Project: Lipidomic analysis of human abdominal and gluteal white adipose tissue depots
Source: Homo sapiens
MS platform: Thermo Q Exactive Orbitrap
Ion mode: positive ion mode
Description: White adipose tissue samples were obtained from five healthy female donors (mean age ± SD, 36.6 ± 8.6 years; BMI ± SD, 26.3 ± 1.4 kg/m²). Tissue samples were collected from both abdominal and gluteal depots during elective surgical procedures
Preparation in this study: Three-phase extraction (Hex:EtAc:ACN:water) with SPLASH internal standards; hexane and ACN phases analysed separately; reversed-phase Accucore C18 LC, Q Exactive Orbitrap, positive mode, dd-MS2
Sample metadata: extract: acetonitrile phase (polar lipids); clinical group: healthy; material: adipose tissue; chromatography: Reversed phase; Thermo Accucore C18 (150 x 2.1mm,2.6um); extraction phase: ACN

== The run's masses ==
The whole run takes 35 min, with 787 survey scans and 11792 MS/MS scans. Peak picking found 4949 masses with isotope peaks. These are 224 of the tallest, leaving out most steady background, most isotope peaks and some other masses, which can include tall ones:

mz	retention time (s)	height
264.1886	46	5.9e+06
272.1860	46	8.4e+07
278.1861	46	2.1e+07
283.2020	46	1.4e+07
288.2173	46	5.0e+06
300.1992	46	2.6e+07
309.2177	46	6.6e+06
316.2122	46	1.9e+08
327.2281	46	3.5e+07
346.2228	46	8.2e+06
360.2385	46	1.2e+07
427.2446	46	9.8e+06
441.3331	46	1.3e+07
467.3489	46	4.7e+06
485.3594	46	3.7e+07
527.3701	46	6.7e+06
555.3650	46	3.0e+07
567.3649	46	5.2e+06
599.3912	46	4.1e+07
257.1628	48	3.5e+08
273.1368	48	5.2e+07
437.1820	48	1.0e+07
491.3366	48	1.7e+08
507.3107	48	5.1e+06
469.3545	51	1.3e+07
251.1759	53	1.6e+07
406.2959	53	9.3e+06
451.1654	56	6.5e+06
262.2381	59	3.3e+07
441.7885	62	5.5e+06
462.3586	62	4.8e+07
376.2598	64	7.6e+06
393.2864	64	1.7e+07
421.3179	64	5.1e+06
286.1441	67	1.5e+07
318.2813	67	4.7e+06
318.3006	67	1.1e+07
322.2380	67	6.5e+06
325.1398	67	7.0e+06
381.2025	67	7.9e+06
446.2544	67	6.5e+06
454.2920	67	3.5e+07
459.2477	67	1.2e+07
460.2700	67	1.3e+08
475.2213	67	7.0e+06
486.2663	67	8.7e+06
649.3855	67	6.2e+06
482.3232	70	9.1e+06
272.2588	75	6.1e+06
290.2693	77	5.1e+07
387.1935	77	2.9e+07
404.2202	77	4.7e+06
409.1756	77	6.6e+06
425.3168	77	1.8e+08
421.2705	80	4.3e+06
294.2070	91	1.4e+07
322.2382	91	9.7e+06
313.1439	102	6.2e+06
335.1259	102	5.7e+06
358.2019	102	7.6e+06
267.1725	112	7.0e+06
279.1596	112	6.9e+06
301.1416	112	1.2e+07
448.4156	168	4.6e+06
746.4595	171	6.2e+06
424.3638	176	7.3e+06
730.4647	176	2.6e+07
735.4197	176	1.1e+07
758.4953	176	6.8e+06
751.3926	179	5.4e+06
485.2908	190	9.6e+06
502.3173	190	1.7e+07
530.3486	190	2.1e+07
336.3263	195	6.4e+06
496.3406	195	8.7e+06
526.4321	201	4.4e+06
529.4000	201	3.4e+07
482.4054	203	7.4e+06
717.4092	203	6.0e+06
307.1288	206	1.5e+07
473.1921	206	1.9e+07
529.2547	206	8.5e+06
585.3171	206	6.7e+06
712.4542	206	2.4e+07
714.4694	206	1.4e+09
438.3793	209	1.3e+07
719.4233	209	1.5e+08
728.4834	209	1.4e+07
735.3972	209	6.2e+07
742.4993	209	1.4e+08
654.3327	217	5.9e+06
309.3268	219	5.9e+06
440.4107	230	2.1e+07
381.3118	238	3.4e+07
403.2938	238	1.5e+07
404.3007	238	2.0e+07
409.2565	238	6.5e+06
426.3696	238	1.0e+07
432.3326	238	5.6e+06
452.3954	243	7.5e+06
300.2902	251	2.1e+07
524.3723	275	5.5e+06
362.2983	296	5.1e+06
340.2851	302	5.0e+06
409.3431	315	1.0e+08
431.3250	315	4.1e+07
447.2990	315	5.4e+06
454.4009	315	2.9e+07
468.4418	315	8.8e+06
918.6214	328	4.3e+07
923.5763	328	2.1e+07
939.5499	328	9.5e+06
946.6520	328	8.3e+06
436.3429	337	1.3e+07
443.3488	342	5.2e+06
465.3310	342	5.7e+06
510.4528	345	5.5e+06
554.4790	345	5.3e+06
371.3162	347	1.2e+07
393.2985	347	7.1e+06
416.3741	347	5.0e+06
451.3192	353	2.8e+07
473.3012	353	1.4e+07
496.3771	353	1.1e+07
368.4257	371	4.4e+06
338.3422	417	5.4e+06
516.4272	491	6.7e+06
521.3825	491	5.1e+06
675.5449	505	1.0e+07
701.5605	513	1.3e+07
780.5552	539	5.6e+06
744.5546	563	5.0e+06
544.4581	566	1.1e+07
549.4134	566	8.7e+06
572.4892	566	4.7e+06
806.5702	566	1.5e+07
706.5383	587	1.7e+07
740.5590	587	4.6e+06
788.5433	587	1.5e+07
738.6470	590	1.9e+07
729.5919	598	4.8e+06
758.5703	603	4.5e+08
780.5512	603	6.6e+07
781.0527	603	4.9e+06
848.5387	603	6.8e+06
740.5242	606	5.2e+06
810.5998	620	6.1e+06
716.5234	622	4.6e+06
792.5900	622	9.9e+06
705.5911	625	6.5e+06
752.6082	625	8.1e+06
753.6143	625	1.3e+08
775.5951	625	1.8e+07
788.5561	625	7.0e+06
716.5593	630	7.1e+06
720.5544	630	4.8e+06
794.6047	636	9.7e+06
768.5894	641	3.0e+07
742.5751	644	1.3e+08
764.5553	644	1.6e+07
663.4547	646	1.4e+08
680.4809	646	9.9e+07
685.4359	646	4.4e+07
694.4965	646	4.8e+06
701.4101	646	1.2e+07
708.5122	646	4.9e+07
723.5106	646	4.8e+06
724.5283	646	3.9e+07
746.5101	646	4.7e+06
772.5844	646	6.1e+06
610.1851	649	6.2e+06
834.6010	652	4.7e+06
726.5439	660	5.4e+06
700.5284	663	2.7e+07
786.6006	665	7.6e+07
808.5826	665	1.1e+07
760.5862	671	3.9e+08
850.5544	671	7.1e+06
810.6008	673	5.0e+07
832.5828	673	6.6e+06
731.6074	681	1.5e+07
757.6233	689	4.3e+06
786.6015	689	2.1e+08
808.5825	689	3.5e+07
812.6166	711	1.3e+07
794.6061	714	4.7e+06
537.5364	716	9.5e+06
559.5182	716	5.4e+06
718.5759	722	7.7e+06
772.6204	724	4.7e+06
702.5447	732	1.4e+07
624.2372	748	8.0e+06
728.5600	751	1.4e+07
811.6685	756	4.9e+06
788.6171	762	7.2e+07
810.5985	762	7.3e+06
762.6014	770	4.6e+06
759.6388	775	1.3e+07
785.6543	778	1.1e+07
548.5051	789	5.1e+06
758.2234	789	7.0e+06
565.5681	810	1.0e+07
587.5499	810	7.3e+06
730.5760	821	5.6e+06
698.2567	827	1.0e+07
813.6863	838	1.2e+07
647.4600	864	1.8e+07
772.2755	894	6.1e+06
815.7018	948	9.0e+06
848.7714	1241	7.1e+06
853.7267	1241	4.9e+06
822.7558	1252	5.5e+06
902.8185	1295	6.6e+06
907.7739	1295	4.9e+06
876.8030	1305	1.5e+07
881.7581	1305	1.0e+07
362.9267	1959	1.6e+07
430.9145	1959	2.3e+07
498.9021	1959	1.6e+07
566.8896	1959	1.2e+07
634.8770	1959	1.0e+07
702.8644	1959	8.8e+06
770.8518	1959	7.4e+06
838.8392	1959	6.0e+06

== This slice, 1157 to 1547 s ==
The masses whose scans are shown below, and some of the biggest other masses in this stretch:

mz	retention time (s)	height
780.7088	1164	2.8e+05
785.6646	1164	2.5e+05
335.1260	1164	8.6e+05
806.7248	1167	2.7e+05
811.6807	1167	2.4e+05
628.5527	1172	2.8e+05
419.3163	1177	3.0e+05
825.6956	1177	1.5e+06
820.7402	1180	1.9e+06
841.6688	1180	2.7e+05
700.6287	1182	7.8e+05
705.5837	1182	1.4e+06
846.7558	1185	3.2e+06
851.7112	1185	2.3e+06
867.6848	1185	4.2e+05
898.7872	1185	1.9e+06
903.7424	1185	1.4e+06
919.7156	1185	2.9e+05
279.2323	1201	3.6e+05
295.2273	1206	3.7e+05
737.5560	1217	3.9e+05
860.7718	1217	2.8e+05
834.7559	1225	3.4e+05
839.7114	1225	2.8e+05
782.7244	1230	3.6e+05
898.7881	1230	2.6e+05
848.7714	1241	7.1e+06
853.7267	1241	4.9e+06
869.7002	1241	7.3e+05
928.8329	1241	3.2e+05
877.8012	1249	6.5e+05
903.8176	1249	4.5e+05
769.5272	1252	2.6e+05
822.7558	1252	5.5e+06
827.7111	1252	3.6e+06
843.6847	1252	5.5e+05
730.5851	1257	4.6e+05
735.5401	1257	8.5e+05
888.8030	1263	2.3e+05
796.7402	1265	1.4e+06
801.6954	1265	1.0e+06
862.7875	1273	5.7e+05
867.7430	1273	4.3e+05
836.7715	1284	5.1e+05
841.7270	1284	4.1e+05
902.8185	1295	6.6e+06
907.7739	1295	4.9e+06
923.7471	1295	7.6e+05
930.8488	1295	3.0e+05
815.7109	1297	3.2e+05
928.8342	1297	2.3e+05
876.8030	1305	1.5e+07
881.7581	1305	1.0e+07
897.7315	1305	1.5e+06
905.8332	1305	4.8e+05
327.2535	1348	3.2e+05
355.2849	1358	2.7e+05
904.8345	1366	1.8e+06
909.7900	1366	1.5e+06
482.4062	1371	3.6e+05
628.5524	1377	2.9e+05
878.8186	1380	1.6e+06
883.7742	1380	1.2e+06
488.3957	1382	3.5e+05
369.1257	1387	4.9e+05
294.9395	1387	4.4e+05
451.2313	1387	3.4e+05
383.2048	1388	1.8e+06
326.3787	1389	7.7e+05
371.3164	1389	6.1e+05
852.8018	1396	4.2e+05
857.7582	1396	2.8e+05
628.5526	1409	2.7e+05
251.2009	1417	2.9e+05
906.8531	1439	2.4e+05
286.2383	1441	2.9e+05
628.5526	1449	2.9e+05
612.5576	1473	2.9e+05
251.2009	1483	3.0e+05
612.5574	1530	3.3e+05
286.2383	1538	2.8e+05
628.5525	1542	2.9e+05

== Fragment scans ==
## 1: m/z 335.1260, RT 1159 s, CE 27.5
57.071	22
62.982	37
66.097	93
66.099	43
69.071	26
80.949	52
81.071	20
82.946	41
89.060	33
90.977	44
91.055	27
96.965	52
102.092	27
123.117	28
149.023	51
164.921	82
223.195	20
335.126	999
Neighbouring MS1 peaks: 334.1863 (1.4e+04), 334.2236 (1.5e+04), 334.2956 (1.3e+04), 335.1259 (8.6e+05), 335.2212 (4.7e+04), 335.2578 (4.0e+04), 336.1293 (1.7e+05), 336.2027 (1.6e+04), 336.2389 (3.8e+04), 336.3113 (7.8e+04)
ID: Ion formula C19H20NaO4+; adduct and structure open. Another ion of the same compound would help confirm this.

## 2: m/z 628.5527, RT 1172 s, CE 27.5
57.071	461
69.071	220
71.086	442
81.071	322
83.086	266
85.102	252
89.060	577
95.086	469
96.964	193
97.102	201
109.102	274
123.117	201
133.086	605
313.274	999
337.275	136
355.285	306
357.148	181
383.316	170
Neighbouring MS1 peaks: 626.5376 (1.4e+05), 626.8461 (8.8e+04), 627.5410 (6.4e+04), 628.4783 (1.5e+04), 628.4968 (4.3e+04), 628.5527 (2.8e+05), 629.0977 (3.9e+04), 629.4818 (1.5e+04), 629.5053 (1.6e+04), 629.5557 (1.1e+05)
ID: Tentative composition C37H74NO6+.
Peaks: 57.071 C4H9+; 69.071 C5H9+; 71.086 C5H11+; 81.071 C6H9+; 83.086 C6H11+; 85.102 C6H13+; 95.086 C7H11+; 97.102 C7H13+; 109.102 C8H13+; 123.117 C9H15+; 313.274 C19H37O3+; 337.275 C21H37O3+; 355.285 C21H39O4+; 383.316 C23H43O4+

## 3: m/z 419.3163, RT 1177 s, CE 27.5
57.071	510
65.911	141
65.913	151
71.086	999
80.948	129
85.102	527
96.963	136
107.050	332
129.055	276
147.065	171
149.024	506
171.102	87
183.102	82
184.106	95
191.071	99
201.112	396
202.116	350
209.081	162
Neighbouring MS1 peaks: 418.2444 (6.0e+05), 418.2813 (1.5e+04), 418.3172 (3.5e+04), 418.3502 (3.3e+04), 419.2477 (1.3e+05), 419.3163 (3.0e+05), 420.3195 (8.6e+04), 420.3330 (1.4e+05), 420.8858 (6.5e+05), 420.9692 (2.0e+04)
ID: Likely formula C26H42O4 ([M+H]+, ion C26H43O4+).
Possible structures for C26H42O4 [M+H]+ (probability): Maxacalcitol, C=C1C(=CC=C2CCCC3(C)C2CCC3C(C)OCCC(C)(C)O)CC(O)CC1O (0.26); Diisononyl phthalate, CC(C)CCCCCCOC(=O)c1ccccc1C(=O)OCCCCCCC(C)C (0.12); Octyl decyl phthalate, CCCCCCCCCCOC(=O)c1ccccc1C(=O)OCCCCCCCC (0.07); bis(4,5-dimethylheptyl) benzene-1,2-dicarboxylate, CCC(C)C(C)CCCOC(=O)c1ccccc1C(=O)OCCCC(C)C(C)CC (0.06); bis(4,6-dimethylheptyl) benzene-1,2-dicarboxylate, CC(C)CC(C)CCCOC(=O)c1ccccc1C(=O)OCCCC(C)CC(C)C (0.05); not listed (0.44)
Peaks: 57.071 C4H9+; 71.086 C5H11+; 85.102 C6H13+; 107.050 C7H7O+; 129.055 C6H9O3+; 147.065 C6H11O4+; 149.024 C8H5O3+; 171.102 C9H15O3+; 183.102 C10H15O3+; 191.071 C11H11O3+; 201.112 C10H17O4+; 209.081 C11H13O4+

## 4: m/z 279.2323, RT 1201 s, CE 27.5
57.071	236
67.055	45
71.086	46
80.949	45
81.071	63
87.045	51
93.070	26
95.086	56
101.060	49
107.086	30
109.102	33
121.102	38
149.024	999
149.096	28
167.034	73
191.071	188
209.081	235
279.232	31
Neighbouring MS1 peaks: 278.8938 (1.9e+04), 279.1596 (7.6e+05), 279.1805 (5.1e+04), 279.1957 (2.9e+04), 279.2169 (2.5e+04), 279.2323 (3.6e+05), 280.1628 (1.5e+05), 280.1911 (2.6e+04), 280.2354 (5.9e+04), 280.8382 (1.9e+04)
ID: Ion formula C18H31O2+; adduct and structure open. Another ion of the same compound would help confirm this. Some main peaks are unassigned, so the spectrum may be mixed. The spectrum may be mixed.

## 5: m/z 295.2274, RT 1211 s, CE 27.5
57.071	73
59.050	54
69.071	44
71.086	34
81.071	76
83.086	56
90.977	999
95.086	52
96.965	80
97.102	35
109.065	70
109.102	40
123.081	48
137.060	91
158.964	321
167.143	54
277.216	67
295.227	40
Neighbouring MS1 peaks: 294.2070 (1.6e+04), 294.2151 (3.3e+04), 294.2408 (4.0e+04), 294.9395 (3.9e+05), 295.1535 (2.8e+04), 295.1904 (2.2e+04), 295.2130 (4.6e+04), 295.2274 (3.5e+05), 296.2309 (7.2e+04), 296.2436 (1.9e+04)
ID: Likely formula C18H30O3 ([M+H]+, ion C18H31O3+). Some main peaks are unassigned, so the spectrum may be mixed. The spectrum may be mixed.

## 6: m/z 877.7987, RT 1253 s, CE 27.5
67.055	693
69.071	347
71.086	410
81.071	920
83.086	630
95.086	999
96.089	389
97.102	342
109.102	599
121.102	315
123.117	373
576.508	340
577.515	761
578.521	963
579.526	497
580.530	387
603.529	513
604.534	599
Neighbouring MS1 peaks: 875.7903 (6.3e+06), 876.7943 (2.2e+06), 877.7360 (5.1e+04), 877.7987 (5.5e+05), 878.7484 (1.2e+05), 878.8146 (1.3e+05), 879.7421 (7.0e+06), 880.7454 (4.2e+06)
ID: Ion formula C54H105N2O6+; adduct and structure open. Another ion of the same compound would help confirm this.
Peaks: 67.055 C5H7+; 69.071 C5H9+; 71.086 C5H11+; 81.071 C6H9+; 83.086 C6H11+; 95.086 C7H11+; 97.102 C7H13+; 109.102 C8H13+; 121.102 C9H13+; 123.117 C9H15+; 604.534 C38H70NO4+

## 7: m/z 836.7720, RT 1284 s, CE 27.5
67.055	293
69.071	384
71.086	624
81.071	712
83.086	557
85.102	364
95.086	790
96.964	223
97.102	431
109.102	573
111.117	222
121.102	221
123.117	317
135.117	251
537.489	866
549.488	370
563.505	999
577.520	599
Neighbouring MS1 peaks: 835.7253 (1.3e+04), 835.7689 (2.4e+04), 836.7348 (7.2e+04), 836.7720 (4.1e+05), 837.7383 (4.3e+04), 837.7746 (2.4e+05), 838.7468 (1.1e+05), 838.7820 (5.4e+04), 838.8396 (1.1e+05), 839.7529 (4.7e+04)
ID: Level 3: TG 49:1 | C52H98O6 | [M+NH4]+.
Peaks: 67.055 C5H7+; 69.071 C5H9+; 71.086 C5H11+; 81.071 C6H9+; 83.086 C6H11+; 85.102 C6H13+; 95.086 C7H11+; 97.102 C7H13+; 109.102 C8H13+; 111.117 C8H15+; 121.102 C9H13+; 123.117 C9H15+; 135.117 C10H15+; 537.489 C34H65O4+; 563.505 C36H67O4+; 577.520 C37H69O4+

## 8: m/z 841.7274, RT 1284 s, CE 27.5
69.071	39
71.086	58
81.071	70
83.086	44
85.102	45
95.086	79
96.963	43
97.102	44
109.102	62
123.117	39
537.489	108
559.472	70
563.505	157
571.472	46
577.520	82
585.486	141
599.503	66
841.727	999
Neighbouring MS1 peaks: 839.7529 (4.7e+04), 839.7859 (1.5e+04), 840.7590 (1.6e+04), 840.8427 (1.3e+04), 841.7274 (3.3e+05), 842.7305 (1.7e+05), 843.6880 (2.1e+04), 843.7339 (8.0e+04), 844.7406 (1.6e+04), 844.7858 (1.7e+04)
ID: Appears at about the same time as scan 7, and together they fit one molecule, C52H98O6, as [M+NH4]+ there and [M+Na]+ here. So this ion is probably C52H98NaO6+.
Peaks: 69.071 C5H9+; 71.086 C5H11+; 81.071 C6H9+; 83.086 C6H11+; 85.102 C6H13+; 95.086 C7H11+; 97.102 C7H13+; 109.102 C8H13+; 123.117 C9H15+; 559.472 C34H64NaO4+; 571.472 C35H64NaO4+; 599.503 C37H68NaO4+; 841.727 C52H98NaO6+ (precursor)

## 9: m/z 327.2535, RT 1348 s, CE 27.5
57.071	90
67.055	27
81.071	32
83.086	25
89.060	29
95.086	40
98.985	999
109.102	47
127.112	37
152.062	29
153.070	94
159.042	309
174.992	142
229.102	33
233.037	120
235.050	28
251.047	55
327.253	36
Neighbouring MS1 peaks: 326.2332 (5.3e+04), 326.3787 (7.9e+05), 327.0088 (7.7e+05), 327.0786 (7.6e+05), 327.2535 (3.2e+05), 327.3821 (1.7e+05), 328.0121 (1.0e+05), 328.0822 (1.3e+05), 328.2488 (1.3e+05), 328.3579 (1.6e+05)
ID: Ion formula C19H35O4+; adduct and structure open. Possibly formed in the source. The spectrum may be mixed.

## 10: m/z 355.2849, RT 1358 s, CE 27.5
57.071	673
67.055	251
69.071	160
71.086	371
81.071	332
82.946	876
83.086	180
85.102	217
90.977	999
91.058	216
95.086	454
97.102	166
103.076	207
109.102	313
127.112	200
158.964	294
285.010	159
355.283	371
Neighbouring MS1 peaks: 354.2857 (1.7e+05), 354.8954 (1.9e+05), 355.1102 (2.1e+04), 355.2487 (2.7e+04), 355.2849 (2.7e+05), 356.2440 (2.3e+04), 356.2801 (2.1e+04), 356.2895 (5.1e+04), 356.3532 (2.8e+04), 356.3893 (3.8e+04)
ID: Ion formula C21H39O4+; adduct and structure open. Possibly formed in the source. The spectrum may be mixed.
Peaks: 57.071 C4H9+; 67.055 C5H7+; 69.071 C5H9+; 71.086 C5H11+; 81.071 C6H9+; 83.086 C6H11+; 85.102 C6H13+; 95.086 C7H11+; 97.102 C7H13+; 103.076 C5H11O2+; 109.102 C8H13+; 127.112 C8H15O+; 355.283 C21H39O4+ (precursor)

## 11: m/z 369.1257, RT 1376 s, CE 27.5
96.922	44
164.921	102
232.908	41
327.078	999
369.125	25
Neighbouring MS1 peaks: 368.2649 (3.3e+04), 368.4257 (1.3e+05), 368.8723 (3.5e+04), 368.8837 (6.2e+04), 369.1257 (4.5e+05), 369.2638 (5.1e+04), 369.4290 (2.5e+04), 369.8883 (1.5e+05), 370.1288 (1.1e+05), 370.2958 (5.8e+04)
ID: Tentatively 2-Isopropylphenyl diphenyl phosphate, CC(C)c1ccccc1OP(=O)(Oc1ccccc1)Oc1ccccc1 (C21H21O4P, [M+H]+).

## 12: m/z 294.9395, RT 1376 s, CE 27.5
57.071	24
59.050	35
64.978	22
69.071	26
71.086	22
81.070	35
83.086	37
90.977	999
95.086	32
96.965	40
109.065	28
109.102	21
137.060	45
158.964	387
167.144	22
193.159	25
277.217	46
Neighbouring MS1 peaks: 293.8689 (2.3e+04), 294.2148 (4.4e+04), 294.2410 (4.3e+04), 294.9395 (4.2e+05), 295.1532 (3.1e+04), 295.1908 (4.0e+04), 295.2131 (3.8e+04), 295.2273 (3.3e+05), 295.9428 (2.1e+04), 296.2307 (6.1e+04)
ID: Reads as salt cluster ion. This scan alone may not settle the call. The spectrum may be mixed.

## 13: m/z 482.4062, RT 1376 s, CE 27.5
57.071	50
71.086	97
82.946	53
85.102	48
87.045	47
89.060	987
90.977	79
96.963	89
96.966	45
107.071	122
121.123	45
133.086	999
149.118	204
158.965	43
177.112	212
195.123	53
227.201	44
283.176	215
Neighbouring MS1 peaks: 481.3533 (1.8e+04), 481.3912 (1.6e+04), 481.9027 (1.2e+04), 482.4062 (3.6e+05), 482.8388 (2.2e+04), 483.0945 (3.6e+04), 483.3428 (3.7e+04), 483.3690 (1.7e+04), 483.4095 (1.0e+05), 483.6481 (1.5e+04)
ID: Likely formula C25H52O7 ([M+NH4]+, ion C25H56NO7+). Likely class: Organooxygen compounds.
Possible structures for C25H52O7 [M+NH4]+ (probability): CCCCCCCCCCCCCOCCOCCOCCOCCOCCOCCO (0.24); CCCCCCCCCCCC(C)OCCOCCOCCOCCOCCOCCO (in silico) (0.08); not listed (0.68)
Peaks: 57.071 C4H9+; 71.086 C5H11+; 85.102 C6H13+; 87.045 C4H7O2+; 107.071 C4H11O3+; 149.118 C7H17O3+; 195.123 C8H19O5+; 227.201 C14H27O2+; 283.176 C12H27O7+

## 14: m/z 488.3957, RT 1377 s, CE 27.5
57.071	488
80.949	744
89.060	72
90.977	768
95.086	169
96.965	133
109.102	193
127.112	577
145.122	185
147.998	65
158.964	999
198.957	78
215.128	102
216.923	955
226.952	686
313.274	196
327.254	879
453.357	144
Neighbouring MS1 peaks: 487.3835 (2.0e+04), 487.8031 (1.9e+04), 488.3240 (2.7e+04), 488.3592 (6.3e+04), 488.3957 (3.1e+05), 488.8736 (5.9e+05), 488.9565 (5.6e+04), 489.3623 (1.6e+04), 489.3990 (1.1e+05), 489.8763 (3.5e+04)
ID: Ion formula C27H54NO6+; adduct and structure open. Some main peaks are unassigned, so the spectrum may be mixed. The spectrum may be mixed.

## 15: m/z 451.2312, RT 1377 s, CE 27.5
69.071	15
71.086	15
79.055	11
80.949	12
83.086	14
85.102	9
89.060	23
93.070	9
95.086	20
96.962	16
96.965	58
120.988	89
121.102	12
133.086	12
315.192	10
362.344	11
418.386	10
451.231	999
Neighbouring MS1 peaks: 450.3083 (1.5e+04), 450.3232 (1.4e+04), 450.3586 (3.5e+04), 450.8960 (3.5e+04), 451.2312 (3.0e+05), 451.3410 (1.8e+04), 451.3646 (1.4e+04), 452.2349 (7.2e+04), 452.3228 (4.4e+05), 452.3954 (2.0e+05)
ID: Ion formula C22H36NaO8+; adduct and structure open. Another ion of the same compound would help confirm this.

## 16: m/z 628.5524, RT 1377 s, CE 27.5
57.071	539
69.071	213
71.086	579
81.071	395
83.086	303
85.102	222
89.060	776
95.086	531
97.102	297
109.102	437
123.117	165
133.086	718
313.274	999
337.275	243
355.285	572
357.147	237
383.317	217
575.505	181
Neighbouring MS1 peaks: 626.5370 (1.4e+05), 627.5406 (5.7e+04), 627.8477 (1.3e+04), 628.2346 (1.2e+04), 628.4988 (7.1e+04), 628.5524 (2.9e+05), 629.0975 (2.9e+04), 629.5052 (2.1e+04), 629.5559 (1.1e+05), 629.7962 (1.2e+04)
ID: Ion formula C37H74NO6+; adduct and structure open. Likely class: Glycerolipids.
Peaks: 57.071 C4H9+; 69.071 C5H9+; 71.086 C5H11+; 81.071 C6H9+; 83.086 C6H11+; 85.102 C6H13+; 95.086 C7H11+; 97.102 C7H13+; 109.102 C8H13+; 123.117 C9H15+; 337.275 C21H37O3+; 355.285 C21H39O4+; 383.317 C23H43O4+; 575.505 C37H67O4+ loss of 2 H2O + NH3

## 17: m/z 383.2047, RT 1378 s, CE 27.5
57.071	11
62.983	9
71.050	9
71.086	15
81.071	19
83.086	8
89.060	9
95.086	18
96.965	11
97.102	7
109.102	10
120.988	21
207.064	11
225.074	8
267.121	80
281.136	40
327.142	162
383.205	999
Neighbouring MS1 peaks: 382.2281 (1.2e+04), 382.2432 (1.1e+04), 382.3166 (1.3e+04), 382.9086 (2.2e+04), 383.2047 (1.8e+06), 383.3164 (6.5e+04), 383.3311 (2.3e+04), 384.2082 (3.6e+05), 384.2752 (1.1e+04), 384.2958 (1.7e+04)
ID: Likely Tributyl citrate, CCCCOC(=O)CC(O)(CC(=O)OCCCC)C(=O)OCCCC (C18H32O7, [M+Na]+). Likely class: Carboxylic acids and derivatives.
Possible structures for C18H32O7 [M+Na]+ (probability): Tributyl citrate, CCCCOC(=O)CC(O)(CC(=O)OCCCC)C(=O)OCCCC (0.87); tris(2-methylpropyl) 2-hydroxypropane-1,2,3-tricarboxylate, CC(C)COC(=O)CC(O)(CC(=O)OCC(C)C)C(=O)OCC(C)C (0.06); not listed (0.07)
Peaks: 57.071 C4H9+ from *CCCC; 71.050 C4H7O+; 71.086 C5H11+; 81.071 C6H9+; 83.086 C6H11+; 89.060 C4H9O2+; 95.086 C7H11+; 97.102 C7H13+; 109.102 C8H13+; 207.064 C9H12NaO4+; 225.074 C9H14NaO5+; 267.121 C12H20NaO5+; 281.136 C13H22NaO5+; 327.142 C14H24NaO7+ loss of C4H8; 383.205 C18H32NaO7+ (precursor)

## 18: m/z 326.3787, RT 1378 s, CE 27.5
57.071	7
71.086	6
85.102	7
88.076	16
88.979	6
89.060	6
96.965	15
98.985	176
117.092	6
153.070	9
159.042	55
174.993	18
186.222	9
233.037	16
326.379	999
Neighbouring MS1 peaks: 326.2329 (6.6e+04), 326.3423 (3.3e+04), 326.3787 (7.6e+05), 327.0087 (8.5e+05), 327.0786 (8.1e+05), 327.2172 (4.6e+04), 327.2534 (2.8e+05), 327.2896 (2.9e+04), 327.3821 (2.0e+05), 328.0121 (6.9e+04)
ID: Tentative composition C22H48N+.

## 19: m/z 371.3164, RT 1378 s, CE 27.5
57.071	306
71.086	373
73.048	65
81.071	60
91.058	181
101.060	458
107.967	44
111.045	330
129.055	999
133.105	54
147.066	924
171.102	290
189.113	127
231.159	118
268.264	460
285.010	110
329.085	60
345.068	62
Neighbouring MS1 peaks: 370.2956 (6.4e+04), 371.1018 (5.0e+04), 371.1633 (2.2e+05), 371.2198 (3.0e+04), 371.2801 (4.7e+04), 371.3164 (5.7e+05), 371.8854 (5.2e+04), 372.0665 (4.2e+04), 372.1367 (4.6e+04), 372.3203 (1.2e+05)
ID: Tentatively Di(2-ethylhexyl) adipate, CCCCC(CC)COC(=O)CCCCC(=O)OCC(CC)CCCC (C22H42O4, [M+H]+). Likely class: Fatty Acyls.
Possible structures for C22H42O4 [M+H]+ (probability): Di(2-ethylhexyl) adipate, CCCCC(CC)COC(=O)CCCCC(=O)OCC(CC)CCCC (0.68); Dioctyl adipate, CCCCCCCCOC(=O)CCCCC(=O)OCCCCCCCC (0.08); not listed (0.24)
Peaks: 57.071 C4H9+; 71.086 C5H11+; 81.071 C6H9+; 101.060 C5H9O2+; 111.045 C6H7O2+; 129.055 C6H9O3+; 147.066 C6H11O4+; 171.102 C9H15O3+; 189.113 C9H17O4+; 231.159 C12H23O4+

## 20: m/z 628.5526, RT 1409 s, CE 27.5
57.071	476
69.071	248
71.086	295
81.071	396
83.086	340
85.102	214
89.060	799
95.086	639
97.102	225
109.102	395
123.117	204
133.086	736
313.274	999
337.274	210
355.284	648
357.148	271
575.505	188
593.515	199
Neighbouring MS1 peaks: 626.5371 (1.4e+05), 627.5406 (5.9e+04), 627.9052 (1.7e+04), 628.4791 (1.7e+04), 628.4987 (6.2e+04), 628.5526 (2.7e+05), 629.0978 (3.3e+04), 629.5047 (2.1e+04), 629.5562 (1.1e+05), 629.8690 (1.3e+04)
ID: Tentative composition C37H74NO6+.
Peaks: 57.071 C4H9+; 69.071 C5H9+; 71.086 C5H11+; 81.071 C6H9+; 83.086 C6H11+; 85.102 C6H13+; 95.086 C7H11+; 97.102 C7H13+; 109.102 C8H13+; 123.117 C9H15+; 313.274 C19H37O3+; 575.505 C37H67O4+ loss of 2 H2O + NH3; 593.515 C37H69O5+ loss of H2O + NH3

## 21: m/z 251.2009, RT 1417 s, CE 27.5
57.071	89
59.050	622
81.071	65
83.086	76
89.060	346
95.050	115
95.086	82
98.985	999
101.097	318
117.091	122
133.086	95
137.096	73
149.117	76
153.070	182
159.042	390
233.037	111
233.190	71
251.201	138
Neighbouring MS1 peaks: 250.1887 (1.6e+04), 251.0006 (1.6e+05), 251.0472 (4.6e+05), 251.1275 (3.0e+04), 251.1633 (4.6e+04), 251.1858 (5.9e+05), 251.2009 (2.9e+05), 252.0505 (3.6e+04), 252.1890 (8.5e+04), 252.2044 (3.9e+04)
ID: Likely formula C16H26O2 ([M+H]+, ion C16H27O2+). The spectrum may be mixed.

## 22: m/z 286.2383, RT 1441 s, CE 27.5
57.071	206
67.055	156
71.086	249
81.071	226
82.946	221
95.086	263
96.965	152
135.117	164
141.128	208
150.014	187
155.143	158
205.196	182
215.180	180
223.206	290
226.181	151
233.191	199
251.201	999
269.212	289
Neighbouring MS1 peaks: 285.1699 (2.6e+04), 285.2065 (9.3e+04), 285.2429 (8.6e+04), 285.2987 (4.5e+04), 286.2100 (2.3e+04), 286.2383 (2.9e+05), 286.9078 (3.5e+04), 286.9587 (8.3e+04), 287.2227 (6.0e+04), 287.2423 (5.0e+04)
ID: Tentative composition C16H32NO3+.
Peaks: 57.071 C4H9+; 67.055 C5H7+; 71.086 C5H11+; 81.071 C6H9+; 95.086 C7H11+; 135.117 C10H15+; 141.128 C9H17O+; 155.143 C10H19O+; 205.196 C15H25+; 215.180 C16H23+; 223.206 C15H27O+ loss of CH5NO2; 226.181 C13H24NO2+ loss of C3H8O; 233.191 C16H25O+ loss of 2 H2O + NH3; 251.201 C16H27O2+ loss of H2O + NH3; 269.212 C16H29O3+ loss of NH3

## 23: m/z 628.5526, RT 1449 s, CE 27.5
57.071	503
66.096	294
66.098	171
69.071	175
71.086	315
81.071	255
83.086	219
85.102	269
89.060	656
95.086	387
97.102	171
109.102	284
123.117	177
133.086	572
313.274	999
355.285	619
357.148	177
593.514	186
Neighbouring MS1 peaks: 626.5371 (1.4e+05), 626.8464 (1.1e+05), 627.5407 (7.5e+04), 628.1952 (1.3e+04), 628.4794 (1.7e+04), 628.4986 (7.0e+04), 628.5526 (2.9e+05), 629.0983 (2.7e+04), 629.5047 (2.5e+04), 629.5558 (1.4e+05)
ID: Tentative composition C37H74NO6+.
Peaks: 57.071 C4H9+; 69.071 C5H9+; 71.086 C5H11+; 81.071 C6H9+; 83.086 C6H11+; 85.102 C6H13+; 95.086 C7H11+; 97.102 C7H13+; 109.102 C8H13+; 123.117 C9H15+; 313.274 C19H37O3+; 355.285 C21H39O4+

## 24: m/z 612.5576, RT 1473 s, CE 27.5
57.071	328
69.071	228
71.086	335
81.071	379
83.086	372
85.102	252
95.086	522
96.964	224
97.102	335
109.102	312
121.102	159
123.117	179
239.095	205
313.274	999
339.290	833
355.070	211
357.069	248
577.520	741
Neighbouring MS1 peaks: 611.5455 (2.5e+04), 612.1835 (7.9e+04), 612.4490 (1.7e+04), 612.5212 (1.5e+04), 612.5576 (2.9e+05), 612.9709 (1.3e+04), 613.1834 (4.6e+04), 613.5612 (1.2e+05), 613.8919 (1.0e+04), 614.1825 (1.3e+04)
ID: Ion formula C37H74NO5+; adduct and structure open. Likely class: Glycerolipids.
Peaks: 57.071 C4H9+; 69.071 C5H9+; 71.086 C5H11+; 81.071 C6H9+; 83.086 C6H11+; 85.102 C6H13+; 95.086 C7H11+; 97.102 C7H13+; 109.102 C8H13+; 121.102 C9H13+; 123.117 C9H15+; 339.290 C21H39O3+; 577.520 C37H69O4+ loss of H2O + NH3

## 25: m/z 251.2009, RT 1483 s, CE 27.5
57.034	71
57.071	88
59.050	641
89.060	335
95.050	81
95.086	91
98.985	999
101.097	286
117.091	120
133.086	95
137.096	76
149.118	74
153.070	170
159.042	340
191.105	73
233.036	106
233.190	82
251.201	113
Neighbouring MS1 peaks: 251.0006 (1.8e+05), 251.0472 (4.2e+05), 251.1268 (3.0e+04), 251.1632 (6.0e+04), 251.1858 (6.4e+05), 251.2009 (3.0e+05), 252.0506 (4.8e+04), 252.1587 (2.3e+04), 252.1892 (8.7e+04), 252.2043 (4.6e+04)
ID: Likely formula C16H26O2 ([M+H]+, ion C16H27O2+). The spectrum may be mixed.

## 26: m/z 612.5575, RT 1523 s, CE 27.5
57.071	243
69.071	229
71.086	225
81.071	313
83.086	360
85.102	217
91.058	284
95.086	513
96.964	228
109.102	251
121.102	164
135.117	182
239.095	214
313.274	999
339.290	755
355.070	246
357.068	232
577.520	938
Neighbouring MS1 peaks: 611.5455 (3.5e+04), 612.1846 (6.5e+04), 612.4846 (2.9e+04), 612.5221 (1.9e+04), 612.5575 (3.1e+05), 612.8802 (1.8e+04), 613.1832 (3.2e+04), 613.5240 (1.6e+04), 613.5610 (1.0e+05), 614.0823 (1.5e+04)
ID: Tentative composition C37H74NO5+.
Peaks: 57.071 C4H9+; 69.071 C5H9+; 71.086 C5H11+; 81.071 C6H9+; 83.086 C6H11+; 85.102 C6H13+; 95.086 C7H11+; 109.102 C8H13+; 121.102 C9H13+; 135.117 C10H15+; 313.274 C19H37O3+; 339.290 C21H39O3+; 577.520 C37H69O4+ loss of H2O + NH3

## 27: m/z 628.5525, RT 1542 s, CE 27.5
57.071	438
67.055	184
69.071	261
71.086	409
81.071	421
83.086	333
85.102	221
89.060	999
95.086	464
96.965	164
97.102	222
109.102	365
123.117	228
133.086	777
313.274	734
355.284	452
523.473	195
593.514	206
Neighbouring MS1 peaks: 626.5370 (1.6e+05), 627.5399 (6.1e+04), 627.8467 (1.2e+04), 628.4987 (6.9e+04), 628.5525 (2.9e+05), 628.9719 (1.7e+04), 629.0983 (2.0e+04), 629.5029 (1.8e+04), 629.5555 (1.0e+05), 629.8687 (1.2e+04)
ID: Tentative composition C37H74NO6+.
Peaks: 57.071 C4H9+; 67.055 C5H7+; 69.071 C5H9+; 71.086 C5H11+; 81.071 C6H9+; 83.086 C6H11+; 85.102 C6H13+; 95.086 C7H11+; 97.102 C7H13+; 109.102 C8H13+; 123.117 C9H15+; 313.274 C19H37O3+

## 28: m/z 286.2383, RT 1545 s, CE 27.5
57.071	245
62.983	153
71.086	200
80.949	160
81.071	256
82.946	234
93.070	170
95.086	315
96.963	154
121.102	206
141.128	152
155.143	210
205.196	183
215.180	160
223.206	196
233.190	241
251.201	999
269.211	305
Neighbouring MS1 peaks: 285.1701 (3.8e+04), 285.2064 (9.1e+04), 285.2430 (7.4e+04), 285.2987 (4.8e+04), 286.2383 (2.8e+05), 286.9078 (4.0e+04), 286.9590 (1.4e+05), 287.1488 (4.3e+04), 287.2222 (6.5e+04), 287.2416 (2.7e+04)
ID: Likely formula C16H28O3 ([M+NH4]+, ion C16H32NO3+).
Peaks: 57.071 C4H9+; 71.086 C5H11+; 81.071 C6H9+; 93.070 C7H9+; 95.086 C7H11+; 121.102 C9H13+; 141.128 C9H17O+; 155.143 C10H19O+; 205.196 C15H25+; 215.180 C16H23+; 223.206 C15H27O+ loss of CH5NO2; 233.190 C16H25O+ loss of 2 H2O + NH3; 251.201 C16H27O2+ loss of H2O + NH3

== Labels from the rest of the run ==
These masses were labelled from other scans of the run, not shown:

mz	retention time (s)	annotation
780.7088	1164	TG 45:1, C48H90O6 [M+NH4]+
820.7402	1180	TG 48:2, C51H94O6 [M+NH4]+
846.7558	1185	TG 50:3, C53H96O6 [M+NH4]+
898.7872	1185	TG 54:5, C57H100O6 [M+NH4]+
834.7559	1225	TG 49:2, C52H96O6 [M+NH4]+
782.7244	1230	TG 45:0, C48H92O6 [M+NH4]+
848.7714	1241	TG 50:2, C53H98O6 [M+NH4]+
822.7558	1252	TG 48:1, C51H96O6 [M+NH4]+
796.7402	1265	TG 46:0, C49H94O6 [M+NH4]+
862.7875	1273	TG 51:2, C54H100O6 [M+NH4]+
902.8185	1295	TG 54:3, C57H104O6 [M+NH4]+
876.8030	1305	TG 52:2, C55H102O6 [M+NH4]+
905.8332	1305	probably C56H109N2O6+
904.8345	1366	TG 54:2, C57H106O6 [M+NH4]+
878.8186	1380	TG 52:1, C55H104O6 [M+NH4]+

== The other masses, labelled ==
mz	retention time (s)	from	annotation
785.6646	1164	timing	probably [M+Na]+ of the molecule that gives 780.7088 (TG 45:1)
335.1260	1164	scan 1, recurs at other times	probably C19H20NaO4+ (perhaps background, or a peak's tail)
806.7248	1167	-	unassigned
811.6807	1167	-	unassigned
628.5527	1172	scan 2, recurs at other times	tentatively C37H74NO6+ (perhaps background, or a peak's tail)
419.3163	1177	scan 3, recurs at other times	probably C26H42O4 [M+H]+ (perhaps background, or a peak's tail)
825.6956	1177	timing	probably [M+Na]+ of the molecule that gives 820.7402 (TG 48:2)
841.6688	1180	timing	probably [M+K]+ of the molecule that gives 820.7402 (TG 48:2)
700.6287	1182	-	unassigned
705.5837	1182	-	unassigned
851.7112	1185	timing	probably [M+Na]+ of the molecule that gives 846.7558 (TG 50:3)
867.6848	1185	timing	probably [M+K]+ of the molecule that gives 846.7558 (TG 50:3)
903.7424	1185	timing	probably [M+Na]+ of the molecule that gives 898.7872 (TG 54:5)
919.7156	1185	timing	probably [M+K]+ of the molecule that gives 898.7872 (TG 54:5)
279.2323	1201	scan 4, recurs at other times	probably C18H31O2+ (the spectrum may be mixed) (perhaps background, or a peak's tail)
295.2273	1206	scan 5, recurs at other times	probably C18H30O3 [M+H]+ (the spectrum may be mixed) (perhaps background, or a peak's tail)
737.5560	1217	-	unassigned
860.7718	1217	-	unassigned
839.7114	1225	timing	probably [M+Na]+ of the molecule that gives 834.7559 (TG 49:2)
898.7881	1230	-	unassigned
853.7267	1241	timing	probably [M+Na]+ of the molecule that gives 848.7714 (TG 50:2)
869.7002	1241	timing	probably [M+K]+ of the molecule that gives 848.7714 (TG 50:2)
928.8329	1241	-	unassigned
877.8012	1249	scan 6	probably C54H105N2O6+
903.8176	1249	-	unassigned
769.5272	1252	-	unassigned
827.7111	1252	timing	probably [M+Na]+ of the molecule that gives 822.7558 (TG 48:1)
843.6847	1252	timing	probably [M+K]+ of the molecule that gives 822.7558 (TG 48:1)
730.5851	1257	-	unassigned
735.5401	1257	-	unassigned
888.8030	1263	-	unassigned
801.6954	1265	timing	probably [M+Na]+ of the molecule that gives 796.7402 (TG 46:0)
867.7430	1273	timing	probably [M+Na]+ of the molecule that gives 862.7875 (TG 51:2)
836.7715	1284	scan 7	TG 49:1, C52H98O6 [M+NH4]+
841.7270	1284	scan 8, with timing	probably [M+Na]+ of the molecule that gives 836.7715 (TG 49:1)
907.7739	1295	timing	probably [M+Na]+ of the molecule that gives 902.8185 (TG 54:3)
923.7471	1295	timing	probably [M+K]+ of the molecule that gives 902.8185 (TG 54:3)
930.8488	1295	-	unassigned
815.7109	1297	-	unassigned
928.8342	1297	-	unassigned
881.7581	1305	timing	probably [M+Na]+ of the molecule that gives 876.8030 (TG 52:2)
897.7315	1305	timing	probably [M+K]+ of the molecule that gives 876.8030 (TG 52:2)
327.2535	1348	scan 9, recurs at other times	probably C19H35O4+ (the spectrum may be mixed) (perhaps background, or a peak's tail)
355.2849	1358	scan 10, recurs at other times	probably C21H39O4+ (the spectrum may be mixed) (perhaps background, or a peak's tail)
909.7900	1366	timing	probably [M+Na]+ of the molecule that gives 904.8345 (TG 54:2)
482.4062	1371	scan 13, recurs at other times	probably C25H52O7 [M+NH4]+ (perhaps background, or a peak's tail)
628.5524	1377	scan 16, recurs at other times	C37H74NO6+ (perhaps background, or a peak's tail)
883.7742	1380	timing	probably [M+Na]+ of the molecule that gives 878.8186 (TG 52:1)
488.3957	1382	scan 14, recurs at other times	probably C27H54NO6+ (the spectrum may be mixed) (perhaps background, or a peak's tail)
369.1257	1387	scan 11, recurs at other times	tentatively 2-Isopropylphenyl diphenyl phosphate, C21H21O4P [M+H]+, usually a lab contaminant (perhaps background, or a peak's tail)
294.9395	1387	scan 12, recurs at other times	probably a salt cluster ion (perhaps background, or a peak's tail)
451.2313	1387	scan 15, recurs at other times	probably C22H36NaO8+ (perhaps background, or a peak's tail)
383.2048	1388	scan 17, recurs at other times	likely Tributyl citrate, C18H32O7 [M+Na]+, usually a lab contaminant (perhaps background, or a peak's tail)
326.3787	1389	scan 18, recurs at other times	tentatively C22H48N+ (perhaps background, or a peak's tail)
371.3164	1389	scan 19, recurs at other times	tentatively Di(2-ethylhexyl) adipate, C22H42O4 [M+H]+, usually a lab contaminant (perhaps background, or a peak's tail)
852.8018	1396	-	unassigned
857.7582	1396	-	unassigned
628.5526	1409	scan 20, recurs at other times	tentatively C37H74NO6+ (perhaps background, or a peak's tail)
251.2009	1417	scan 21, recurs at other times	probably C16H26O2 [M+H]+ (the spectrum may be mixed) (perhaps background, or a peak's tail)
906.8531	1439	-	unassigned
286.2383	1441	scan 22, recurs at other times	tentatively C16H32NO3+ (perhaps background, or a peak's tail)
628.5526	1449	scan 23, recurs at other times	tentatively C37H74NO6+ (perhaps background, or a peak's tail)
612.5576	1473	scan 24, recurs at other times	C37H74NO5+ (perhaps background, or a peak's tail)
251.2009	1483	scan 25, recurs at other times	probably C16H26O2 [M+H]+ (the spectrum may be mixed) (perhaps background, or a peak's tail)
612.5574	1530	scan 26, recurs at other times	tentatively C37H74NO5+ (perhaps background, or a peak's tail)
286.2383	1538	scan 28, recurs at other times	probably C16H28O3 [M+NH4]+ (perhaps background, or a peak's tail)
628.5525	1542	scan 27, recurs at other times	tentatively C37H74NO6+ (perhaps background, or a peak's tail)

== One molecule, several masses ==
- At 1164 s, 2 masses probably come from one molecule, TG 45:1 (C48H90O6): 780.7088 [M+NH4]+ and 785.6646 [M+Na]+.
- At 1180 s, 3 masses probably come from one molecule, TG 48:2 (C51H94O6): 820.7402 [M+NH4]+, 825.6956 [M+Na]+ and 841.6688 [M+K]+.
- At 1185 s, 3 masses probably come from one molecule, TG 50:3 (C53H96O6): 846.7558 [M+NH4]+, 851.7112 [M+Na]+ and 867.6848 [M+K]+.
- At 1185 s, 3 masses probably come from one molecule, TG 54:5 (C57H100O6): 898.7872 [M+NH4]+, 903.7424 [M+Na]+ and 919.7156 [M+K]+.
- At 1225 s, 2 masses probably come from one molecule, TG 49:2 (C52H96O6): 834.7559 [M+NH4]+ and 839.7114 [M+Na]+.
- At 1241 s, 3 masses probably come from one molecule, TG 50:2 (C53H98O6): 848.7714 [M+NH4]+, 853.7267 [M+Na]+ and 869.7002 [M+K]+.
- At 1252 s, 3 masses probably come from one molecule, TG 48:1 (C51H96O6): 822.7558 [M+NH4]+, 827.7111 [M+Na]+ and 843.6847 [M+K]+.
- At 1265 s, 2 masses probably come from one molecule, TG 46:0 (C49H94O6): 796.7402 [M+NH4]+ and 801.6954 [M+Na]+.
- At 1273 s, 2 masses probably come from one molecule, TG 51:2 (C54H100O6): 862.7875 [M+NH4]+ and 867.7430 [M+Na]+.
- At 1284 s, 2 masses probably come from one molecule, TG 49:1 (C52H98O6): 836.7715 [M+NH4]+ and 841.7270 [M+Na]+.
- At 1295 s, 3 masses probably come from one molecule, TG 54:3 (C57H104O6): 902.8185 [M+NH4]+, 907.7739 [M+Na]+ and 923.7471 [M+K]+.
- At 1305 s, 3 masses probably come from one molecule, TG 52:2 (C55H102O6): 876.8030 [M+NH4]+, 881.7581 [M+Na]+ and 897.7315 [M+K]+.
- At 1366 s, 2 masses probably come from one molecule, TG 54:2 (C57H106O6): 904.8345 [M+NH4]+ and 909.7900 [M+Na]+.
- At 1380 s, 2 masses probably come from one molecule, TG 52:1 (C55H104O6): 878.8186 [M+NH4]+ and 883.7742 [M+Na]+.